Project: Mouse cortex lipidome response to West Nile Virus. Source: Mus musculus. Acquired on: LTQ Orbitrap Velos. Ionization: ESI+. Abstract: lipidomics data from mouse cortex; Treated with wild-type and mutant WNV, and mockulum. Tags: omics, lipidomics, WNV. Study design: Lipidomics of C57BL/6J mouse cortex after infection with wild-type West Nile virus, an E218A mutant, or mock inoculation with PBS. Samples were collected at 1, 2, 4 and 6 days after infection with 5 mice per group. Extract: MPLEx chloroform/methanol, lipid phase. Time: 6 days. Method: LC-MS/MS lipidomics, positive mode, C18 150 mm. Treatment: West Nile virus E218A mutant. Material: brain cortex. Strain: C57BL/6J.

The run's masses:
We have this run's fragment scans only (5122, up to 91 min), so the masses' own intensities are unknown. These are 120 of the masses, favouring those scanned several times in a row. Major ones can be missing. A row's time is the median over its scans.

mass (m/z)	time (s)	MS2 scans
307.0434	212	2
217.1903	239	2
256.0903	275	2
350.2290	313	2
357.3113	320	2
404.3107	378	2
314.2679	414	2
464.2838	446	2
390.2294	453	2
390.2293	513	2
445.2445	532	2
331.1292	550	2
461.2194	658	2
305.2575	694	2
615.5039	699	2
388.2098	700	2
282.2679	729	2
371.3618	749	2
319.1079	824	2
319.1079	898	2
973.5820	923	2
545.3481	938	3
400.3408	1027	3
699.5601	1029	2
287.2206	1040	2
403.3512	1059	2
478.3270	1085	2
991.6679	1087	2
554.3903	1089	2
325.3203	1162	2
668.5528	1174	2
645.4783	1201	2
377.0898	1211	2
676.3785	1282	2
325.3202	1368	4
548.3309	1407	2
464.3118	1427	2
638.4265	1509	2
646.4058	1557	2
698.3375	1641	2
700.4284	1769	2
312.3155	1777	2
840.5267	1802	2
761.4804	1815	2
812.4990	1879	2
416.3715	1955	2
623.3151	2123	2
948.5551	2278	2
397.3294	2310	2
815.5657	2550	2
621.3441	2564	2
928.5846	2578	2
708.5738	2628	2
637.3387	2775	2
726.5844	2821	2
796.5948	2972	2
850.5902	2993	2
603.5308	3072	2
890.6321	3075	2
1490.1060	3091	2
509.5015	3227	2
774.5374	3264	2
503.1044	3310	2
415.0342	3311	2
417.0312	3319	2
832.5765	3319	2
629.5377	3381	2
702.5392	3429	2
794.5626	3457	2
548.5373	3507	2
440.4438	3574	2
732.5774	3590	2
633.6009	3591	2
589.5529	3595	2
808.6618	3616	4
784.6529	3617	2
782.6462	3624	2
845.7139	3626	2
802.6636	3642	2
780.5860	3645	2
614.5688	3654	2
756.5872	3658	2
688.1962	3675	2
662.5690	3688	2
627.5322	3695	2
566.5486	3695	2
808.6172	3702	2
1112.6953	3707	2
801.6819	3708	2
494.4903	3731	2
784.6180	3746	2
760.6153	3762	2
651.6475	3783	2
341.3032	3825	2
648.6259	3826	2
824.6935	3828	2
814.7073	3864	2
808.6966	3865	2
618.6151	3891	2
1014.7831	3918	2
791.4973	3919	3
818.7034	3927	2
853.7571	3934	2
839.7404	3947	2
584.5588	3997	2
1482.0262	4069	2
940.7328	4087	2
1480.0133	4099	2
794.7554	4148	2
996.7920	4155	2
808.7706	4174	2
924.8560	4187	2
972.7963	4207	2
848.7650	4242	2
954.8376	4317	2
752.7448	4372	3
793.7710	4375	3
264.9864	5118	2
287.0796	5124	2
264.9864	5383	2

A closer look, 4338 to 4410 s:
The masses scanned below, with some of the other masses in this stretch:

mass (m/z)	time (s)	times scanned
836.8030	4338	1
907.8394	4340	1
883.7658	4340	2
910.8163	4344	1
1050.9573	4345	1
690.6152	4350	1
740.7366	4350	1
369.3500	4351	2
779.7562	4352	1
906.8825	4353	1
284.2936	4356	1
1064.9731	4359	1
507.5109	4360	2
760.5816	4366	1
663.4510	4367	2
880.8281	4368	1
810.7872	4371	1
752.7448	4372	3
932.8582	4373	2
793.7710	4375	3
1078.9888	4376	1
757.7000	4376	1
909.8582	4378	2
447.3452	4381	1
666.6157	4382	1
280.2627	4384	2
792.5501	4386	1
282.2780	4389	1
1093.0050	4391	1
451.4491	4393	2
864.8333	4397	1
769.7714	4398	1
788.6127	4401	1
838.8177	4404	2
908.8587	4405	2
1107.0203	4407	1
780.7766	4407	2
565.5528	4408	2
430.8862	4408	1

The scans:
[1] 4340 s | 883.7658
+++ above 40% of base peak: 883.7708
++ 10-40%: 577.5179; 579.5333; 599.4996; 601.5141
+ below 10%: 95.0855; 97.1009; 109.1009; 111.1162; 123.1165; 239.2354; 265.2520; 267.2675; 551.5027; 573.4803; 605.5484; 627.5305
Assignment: Ion C55H104NaO6+, likely [M+Na]+ of C55H104O6; structure open. (p = 0.97). Likely class: Glycerolipids.
Peaks: 95.0855 C7H11+ | 97.1009 C7H13+ | 109.1009 C8H13+ | 111.1162 C8H15+ | 123.1165 C9H15+ | 239.2354 C16H31O+ | 265.2520 C18H33O+ | 267.2675 C18H35O+ | 551.5027 C35H67O4+ | 599.4996 C37H68NaO4+ | 601.5141 C37H70NaO4+ | 627.5305 C39H72NaO4+ | 883.7708 C55H104NaO6+ precursor

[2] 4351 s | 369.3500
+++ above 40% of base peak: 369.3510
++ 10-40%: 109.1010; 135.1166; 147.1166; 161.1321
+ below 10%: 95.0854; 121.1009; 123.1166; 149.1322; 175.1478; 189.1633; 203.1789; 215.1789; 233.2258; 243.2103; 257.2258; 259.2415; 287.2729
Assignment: Ion formula C27H45+; adduct and structure open. (p = 1.00). Likely class: Steroids and steroid derivatives.
Peaks: 95.0854 C7H11+ | 109.1010 C8H13+ | 121.1009 C9H13+ | 123.1166 C9H15+ | 135.1166 C10H15+ | 147.1166 C11H15+ | 149.1322 C11H17+ | 161.1321 C12H17+ | 175.1478 C13H19+ | 189.1633 C14H21+ | 203.1789 C15H23+ | 215.1789 C16H23+ | 233.2258 C17H29+ | 243.2103 C18H27+ | 257.2258 C19H29+ | 259.2415 C19H31+ | 287.2729 C21H35+ | 369.3510 C27H45+ precursor

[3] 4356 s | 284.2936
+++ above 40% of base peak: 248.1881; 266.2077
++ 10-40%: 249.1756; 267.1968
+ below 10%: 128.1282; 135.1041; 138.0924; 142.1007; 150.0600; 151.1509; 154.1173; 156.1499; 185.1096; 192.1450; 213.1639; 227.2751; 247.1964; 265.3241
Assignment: Best ion formula, uncertain: C18H38NO+. This scan alone may not settle the call. Much of the strong signal is not assigned to this ion.

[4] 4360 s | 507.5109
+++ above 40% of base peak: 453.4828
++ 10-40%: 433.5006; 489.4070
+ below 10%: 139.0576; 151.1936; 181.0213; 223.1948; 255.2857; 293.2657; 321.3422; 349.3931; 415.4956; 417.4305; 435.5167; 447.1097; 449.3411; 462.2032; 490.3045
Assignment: Best ion formula, uncertain: C34H67O2+. This scan alone may not settle the call.

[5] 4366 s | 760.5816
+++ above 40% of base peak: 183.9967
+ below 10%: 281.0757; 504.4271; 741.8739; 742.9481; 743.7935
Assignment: Ion formula C42H83NO8P+; adduct and structure open. This scan alone may not settle the call. Much of the strong signal is not assigned to this ion.

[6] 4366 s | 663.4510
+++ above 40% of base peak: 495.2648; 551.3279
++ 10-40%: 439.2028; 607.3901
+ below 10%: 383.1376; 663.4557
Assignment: Level 2: Tris(2,4-di-tert-butylphenyl)phosphate | C42H63O4P | [M+H]+ | CC(C)(C)c1ccc(OP(=O)(Oc2ccc(C(C)(C)C)cc2C(C)(C)C)Oc2ccc(C(C)(C)C)cc2C(C)(C)C)c(C(C)(C)C)c1. Class: Organic acids and derivatives > Organic phosphoric acids and derivatives.
Peaks: 439.2028 C26H32O4P+ | 495.2648 C30H40O4P+ | 551.3279 C34H48O4P+ | 607.3901 C38H56O4P+ | 663.4557 C42H64O4P+ precursor

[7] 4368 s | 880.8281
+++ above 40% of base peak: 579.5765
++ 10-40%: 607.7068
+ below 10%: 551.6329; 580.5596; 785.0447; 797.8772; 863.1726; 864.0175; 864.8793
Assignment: Best ion formula, uncertain: C55H110NO6+.

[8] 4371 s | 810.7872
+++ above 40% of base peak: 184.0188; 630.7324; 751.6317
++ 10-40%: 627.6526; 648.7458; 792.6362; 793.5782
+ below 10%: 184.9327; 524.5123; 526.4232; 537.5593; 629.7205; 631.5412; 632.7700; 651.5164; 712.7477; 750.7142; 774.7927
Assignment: Best ion formula, uncertain: C51H104NO5+.

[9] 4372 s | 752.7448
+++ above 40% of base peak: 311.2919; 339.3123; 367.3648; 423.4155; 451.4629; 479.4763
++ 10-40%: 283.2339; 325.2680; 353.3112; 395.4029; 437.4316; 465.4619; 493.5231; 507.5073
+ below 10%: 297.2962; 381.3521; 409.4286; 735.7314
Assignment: Best ion formula, uncertain: C48H98NO4+. This scan alone may not settle the call.

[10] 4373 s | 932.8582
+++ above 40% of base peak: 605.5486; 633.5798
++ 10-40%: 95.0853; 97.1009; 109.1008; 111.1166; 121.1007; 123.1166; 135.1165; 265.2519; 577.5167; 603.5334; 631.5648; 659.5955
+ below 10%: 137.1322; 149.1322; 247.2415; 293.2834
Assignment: [M+NH4]+ of TG 56:2, C59H110O6 (rule-based lipid annotation).
Peaks: 95.0853 C7H11+ | 97.1009 C7H13+ | 109.1008 C8H13+ | 111.1166 C8H15+ | 121.1007 C9H13+ | 123.1166 C9H15+ | 135.1165 C10H15+ | 137.1322 C10H17+ | 149.1322 C11H17+ | 247.2415 C18H31+ | 265.2519 C18H33O+ | 293.2834 C20H37O+ | 577.5167 C37H69O4+ | 603.5334 C39H71O4+ | 605.5486 C39H73O4+ | 631.5648 C41H75O4+ | 633.5798 C41H77O4+ | 659.5955 C43H79O4+

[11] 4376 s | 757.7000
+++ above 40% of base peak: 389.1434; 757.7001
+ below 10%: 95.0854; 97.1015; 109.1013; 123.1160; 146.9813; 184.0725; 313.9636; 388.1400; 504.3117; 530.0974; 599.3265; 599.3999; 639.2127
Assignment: Best ion formula, uncertain: C48H94NaO4+. Another ion of the same compound would help confirm this.

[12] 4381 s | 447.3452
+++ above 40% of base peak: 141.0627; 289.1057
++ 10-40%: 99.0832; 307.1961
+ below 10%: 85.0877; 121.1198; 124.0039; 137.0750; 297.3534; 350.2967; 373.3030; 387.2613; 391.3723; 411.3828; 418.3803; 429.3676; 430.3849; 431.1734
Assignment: Best ion formula, uncertain: C28H47O4+. This scan alone may not settle the call. Much of the strong signal is not assigned to this ion.

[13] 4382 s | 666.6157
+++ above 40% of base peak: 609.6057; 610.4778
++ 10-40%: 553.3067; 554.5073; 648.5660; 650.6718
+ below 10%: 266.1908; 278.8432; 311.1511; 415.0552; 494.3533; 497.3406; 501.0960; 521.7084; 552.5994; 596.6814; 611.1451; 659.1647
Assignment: Best ion formula, uncertain: C45H80NO2+. This scan alone may not settle the call.

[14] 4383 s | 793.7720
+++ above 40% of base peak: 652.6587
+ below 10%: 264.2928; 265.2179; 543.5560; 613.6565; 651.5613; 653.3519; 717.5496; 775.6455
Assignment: Best ion formula, uncertain: C50H101N2O4+. (p = 0.57).
Peaks: 652.6587 C42H86NO3+

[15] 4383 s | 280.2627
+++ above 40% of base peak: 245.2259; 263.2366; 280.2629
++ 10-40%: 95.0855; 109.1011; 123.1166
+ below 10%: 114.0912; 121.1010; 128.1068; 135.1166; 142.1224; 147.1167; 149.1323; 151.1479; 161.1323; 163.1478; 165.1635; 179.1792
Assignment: Ion formula C18H34NO+; adduct and structure open. (p = 1.00). Likely class: Fatty Acyls.
Peaks: 95.0855 C7H11+ | 109.1011 C8H13+ | 114.0912 C6H12NO+ | 121.1010 C9H13+ | 123.1166 C9H15+ | 128.1068 C7H14NO+ | 135.1166 C10H15+ | 142.1224 C8H16NO+ | 147.1167 C11H15+ | 149.1323 C11H17+ | 151.1479 C11H19+ | 163.1478 C12H19+ | 165.1635 C12H21+ | 179.1792 C13H23+ | 245.2259 C18H29+ | 263.2366 C18H31O+ | 280.2629 C18H34NO+ precursor

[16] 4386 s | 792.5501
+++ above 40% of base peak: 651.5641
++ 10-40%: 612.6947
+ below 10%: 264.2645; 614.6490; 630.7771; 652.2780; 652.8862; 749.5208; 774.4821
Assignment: Best ion formula, uncertain: C45H79NO8P+. This scan alone may not settle the call. (p = 0.70)

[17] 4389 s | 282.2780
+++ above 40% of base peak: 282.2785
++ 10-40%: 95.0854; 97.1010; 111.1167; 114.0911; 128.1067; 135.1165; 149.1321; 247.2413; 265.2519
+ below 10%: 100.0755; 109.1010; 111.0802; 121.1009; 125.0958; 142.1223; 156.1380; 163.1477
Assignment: Tentatively the lipid FA 18:1 amide (C18H35NO, [M+H]+). (p = 0.53).
Peaks: 95.0854 C7H11+ | 97.1010 C7H13+ | 100.0755 C5H10NO+ | 109.1010 C8H13+ | 111.0802 C7H11O+ | 111.1167 C8H15+ | 114.0911 C6H12NO+ | 121.1009 C9H13+ | 125.0958 C8H13O+ | 128.1067 C7H14NO+ | 135.1165 C10H15+ | 142.1223 C8H16NO+ | 149.1321 C11H17+ | 156.1380 C9H18NO+ | 247.2413 C18H31+ | 265.2519 C18H33O+ | 282.2785 C18H36NO+ precursor

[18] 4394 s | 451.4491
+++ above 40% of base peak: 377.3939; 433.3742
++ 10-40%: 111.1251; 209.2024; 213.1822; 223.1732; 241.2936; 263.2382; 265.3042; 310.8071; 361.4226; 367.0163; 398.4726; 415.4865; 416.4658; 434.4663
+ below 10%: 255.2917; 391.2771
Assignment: Best ion formula, uncertain: C30H59O2+. This scan alone may not settle the call.

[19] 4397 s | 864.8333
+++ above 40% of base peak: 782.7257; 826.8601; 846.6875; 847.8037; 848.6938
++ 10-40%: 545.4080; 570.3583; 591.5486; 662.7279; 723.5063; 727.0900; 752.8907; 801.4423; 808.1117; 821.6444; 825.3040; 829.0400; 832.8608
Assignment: Best ion formula, uncertain: C55H110NO5+. This scan alone may not settle the call.

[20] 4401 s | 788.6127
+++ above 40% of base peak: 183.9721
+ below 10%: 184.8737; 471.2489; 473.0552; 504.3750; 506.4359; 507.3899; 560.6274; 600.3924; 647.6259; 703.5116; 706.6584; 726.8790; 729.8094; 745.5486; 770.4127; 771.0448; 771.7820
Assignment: Best ion formula, uncertain: C44H87NO8P+.

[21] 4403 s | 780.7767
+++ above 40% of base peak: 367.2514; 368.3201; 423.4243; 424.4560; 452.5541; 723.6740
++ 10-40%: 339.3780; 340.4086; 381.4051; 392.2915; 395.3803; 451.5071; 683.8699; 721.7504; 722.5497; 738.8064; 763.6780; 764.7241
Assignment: Best ion formula, uncertain: C50H102NO4+. This scan alone may not settle the call. Much of the strong signal is not assigned to this ion.

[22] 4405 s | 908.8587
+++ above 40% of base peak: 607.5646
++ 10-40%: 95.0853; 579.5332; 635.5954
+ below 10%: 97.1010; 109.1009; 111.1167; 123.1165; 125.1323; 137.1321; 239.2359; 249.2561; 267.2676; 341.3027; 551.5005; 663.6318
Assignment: [M+NH4]+ of TG 54:0, C57H110O6 (rule-based lipid annotation).
Peaks: 95.0853 C7H11+ | 97.1010 C7H13+ | 109.1009 C8H13+ | 123.1165 C9H15+ | 267.2676 C18H35O+ | 579.5332 C37H71O4+ | 607.5646 C39H75O4+ | 635.5954 C41H79O4+

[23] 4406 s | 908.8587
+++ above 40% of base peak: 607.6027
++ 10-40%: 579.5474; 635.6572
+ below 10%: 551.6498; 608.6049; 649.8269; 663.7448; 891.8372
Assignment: Ion C57H114NO6+, likely [M+NH4]+ of C57H110O6; structure open. (p = 0.84). Likely class: Glycerolipids.
Peaks: 607.6027 C40H79O3+

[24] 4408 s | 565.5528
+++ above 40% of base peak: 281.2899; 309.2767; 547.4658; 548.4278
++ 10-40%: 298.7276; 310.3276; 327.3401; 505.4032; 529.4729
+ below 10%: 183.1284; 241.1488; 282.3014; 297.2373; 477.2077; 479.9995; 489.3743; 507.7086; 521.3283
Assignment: Best ion formula, uncertain: C37H73O3+. This scan alone may not settle the call.

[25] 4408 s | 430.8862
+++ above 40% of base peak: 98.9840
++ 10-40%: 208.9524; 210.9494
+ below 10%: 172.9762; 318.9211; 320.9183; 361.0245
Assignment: Reads as inorganic or metal-containing ion. (p = 0.80)

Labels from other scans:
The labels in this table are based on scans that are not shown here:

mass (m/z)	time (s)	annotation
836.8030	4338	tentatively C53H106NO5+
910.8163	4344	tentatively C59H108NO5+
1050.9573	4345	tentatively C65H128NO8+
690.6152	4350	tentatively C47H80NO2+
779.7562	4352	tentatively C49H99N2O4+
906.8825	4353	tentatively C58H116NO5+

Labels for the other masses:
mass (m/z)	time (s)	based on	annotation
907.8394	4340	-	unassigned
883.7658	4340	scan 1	probably C55H104O6 [M+Na]+
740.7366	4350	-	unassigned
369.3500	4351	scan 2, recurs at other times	C27H45+ (perhaps background, or a peak's tail)
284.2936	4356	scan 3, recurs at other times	tentatively C18H38NO+ (the spectrum may be mixed) (perhaps background, or a peak's tail)
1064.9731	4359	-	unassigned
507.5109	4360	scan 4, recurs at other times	tentatively C34H67O2+ (perhaps background, or a peak's tail)
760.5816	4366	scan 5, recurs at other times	probably C42H83NO8P+ (the spectrum may be mixed) (perhaps background, or a peak's tail)
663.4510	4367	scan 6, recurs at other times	putatively Tris(2,4-di-tert-butylphenyl)phosphate, C42H63O4P [M+H]+, usually a lab contaminant (perhaps background, or a peak's tail)
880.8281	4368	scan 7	tentatively C55H110NO6+
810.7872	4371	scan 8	tentatively C51H104NO5+
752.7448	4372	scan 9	tentatively C48H98NO4+
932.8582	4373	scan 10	TG 56:2, C59H110O6 [M+NH4]+
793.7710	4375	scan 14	tentatively C50H101N2O4+
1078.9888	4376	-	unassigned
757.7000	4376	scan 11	tentatively C48H94NaO4+
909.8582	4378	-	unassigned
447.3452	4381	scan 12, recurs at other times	tentatively C28H47O4+ (the spectrum may be mixed) (perhaps background, or a peak's tail)
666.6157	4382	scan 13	tentatively C45H80NO2+
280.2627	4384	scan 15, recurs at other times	C18H34NO+ (perhaps background, or a peak's tail)
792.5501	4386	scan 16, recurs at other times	tentatively C45H79NO8P+ (perhaps background, or a peak's tail)
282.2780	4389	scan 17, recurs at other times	tentatively FA 18:1 amide, C18H35NO [M+H]+, usually a lab contaminant (perhaps background, or a peak's tail)
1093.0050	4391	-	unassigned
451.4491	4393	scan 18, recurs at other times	tentatively C30H59O2+ (perhaps background, or a peak's tail)
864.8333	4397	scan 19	tentatively C55H110NO5+
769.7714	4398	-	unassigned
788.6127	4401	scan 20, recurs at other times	tentatively C44H87NO8P+ (perhaps background, or a peak's tail)
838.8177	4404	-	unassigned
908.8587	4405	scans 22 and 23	TG 54:0, C57H110O6 [M+NH4]+
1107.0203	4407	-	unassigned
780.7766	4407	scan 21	tentatively C50H102NO4+ (the spectrum may be mixed)
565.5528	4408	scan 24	tentatively C37H73O3+
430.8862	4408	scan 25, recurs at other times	probably an inorganic or metal-containing ion (perhaps background, or a peak's tail)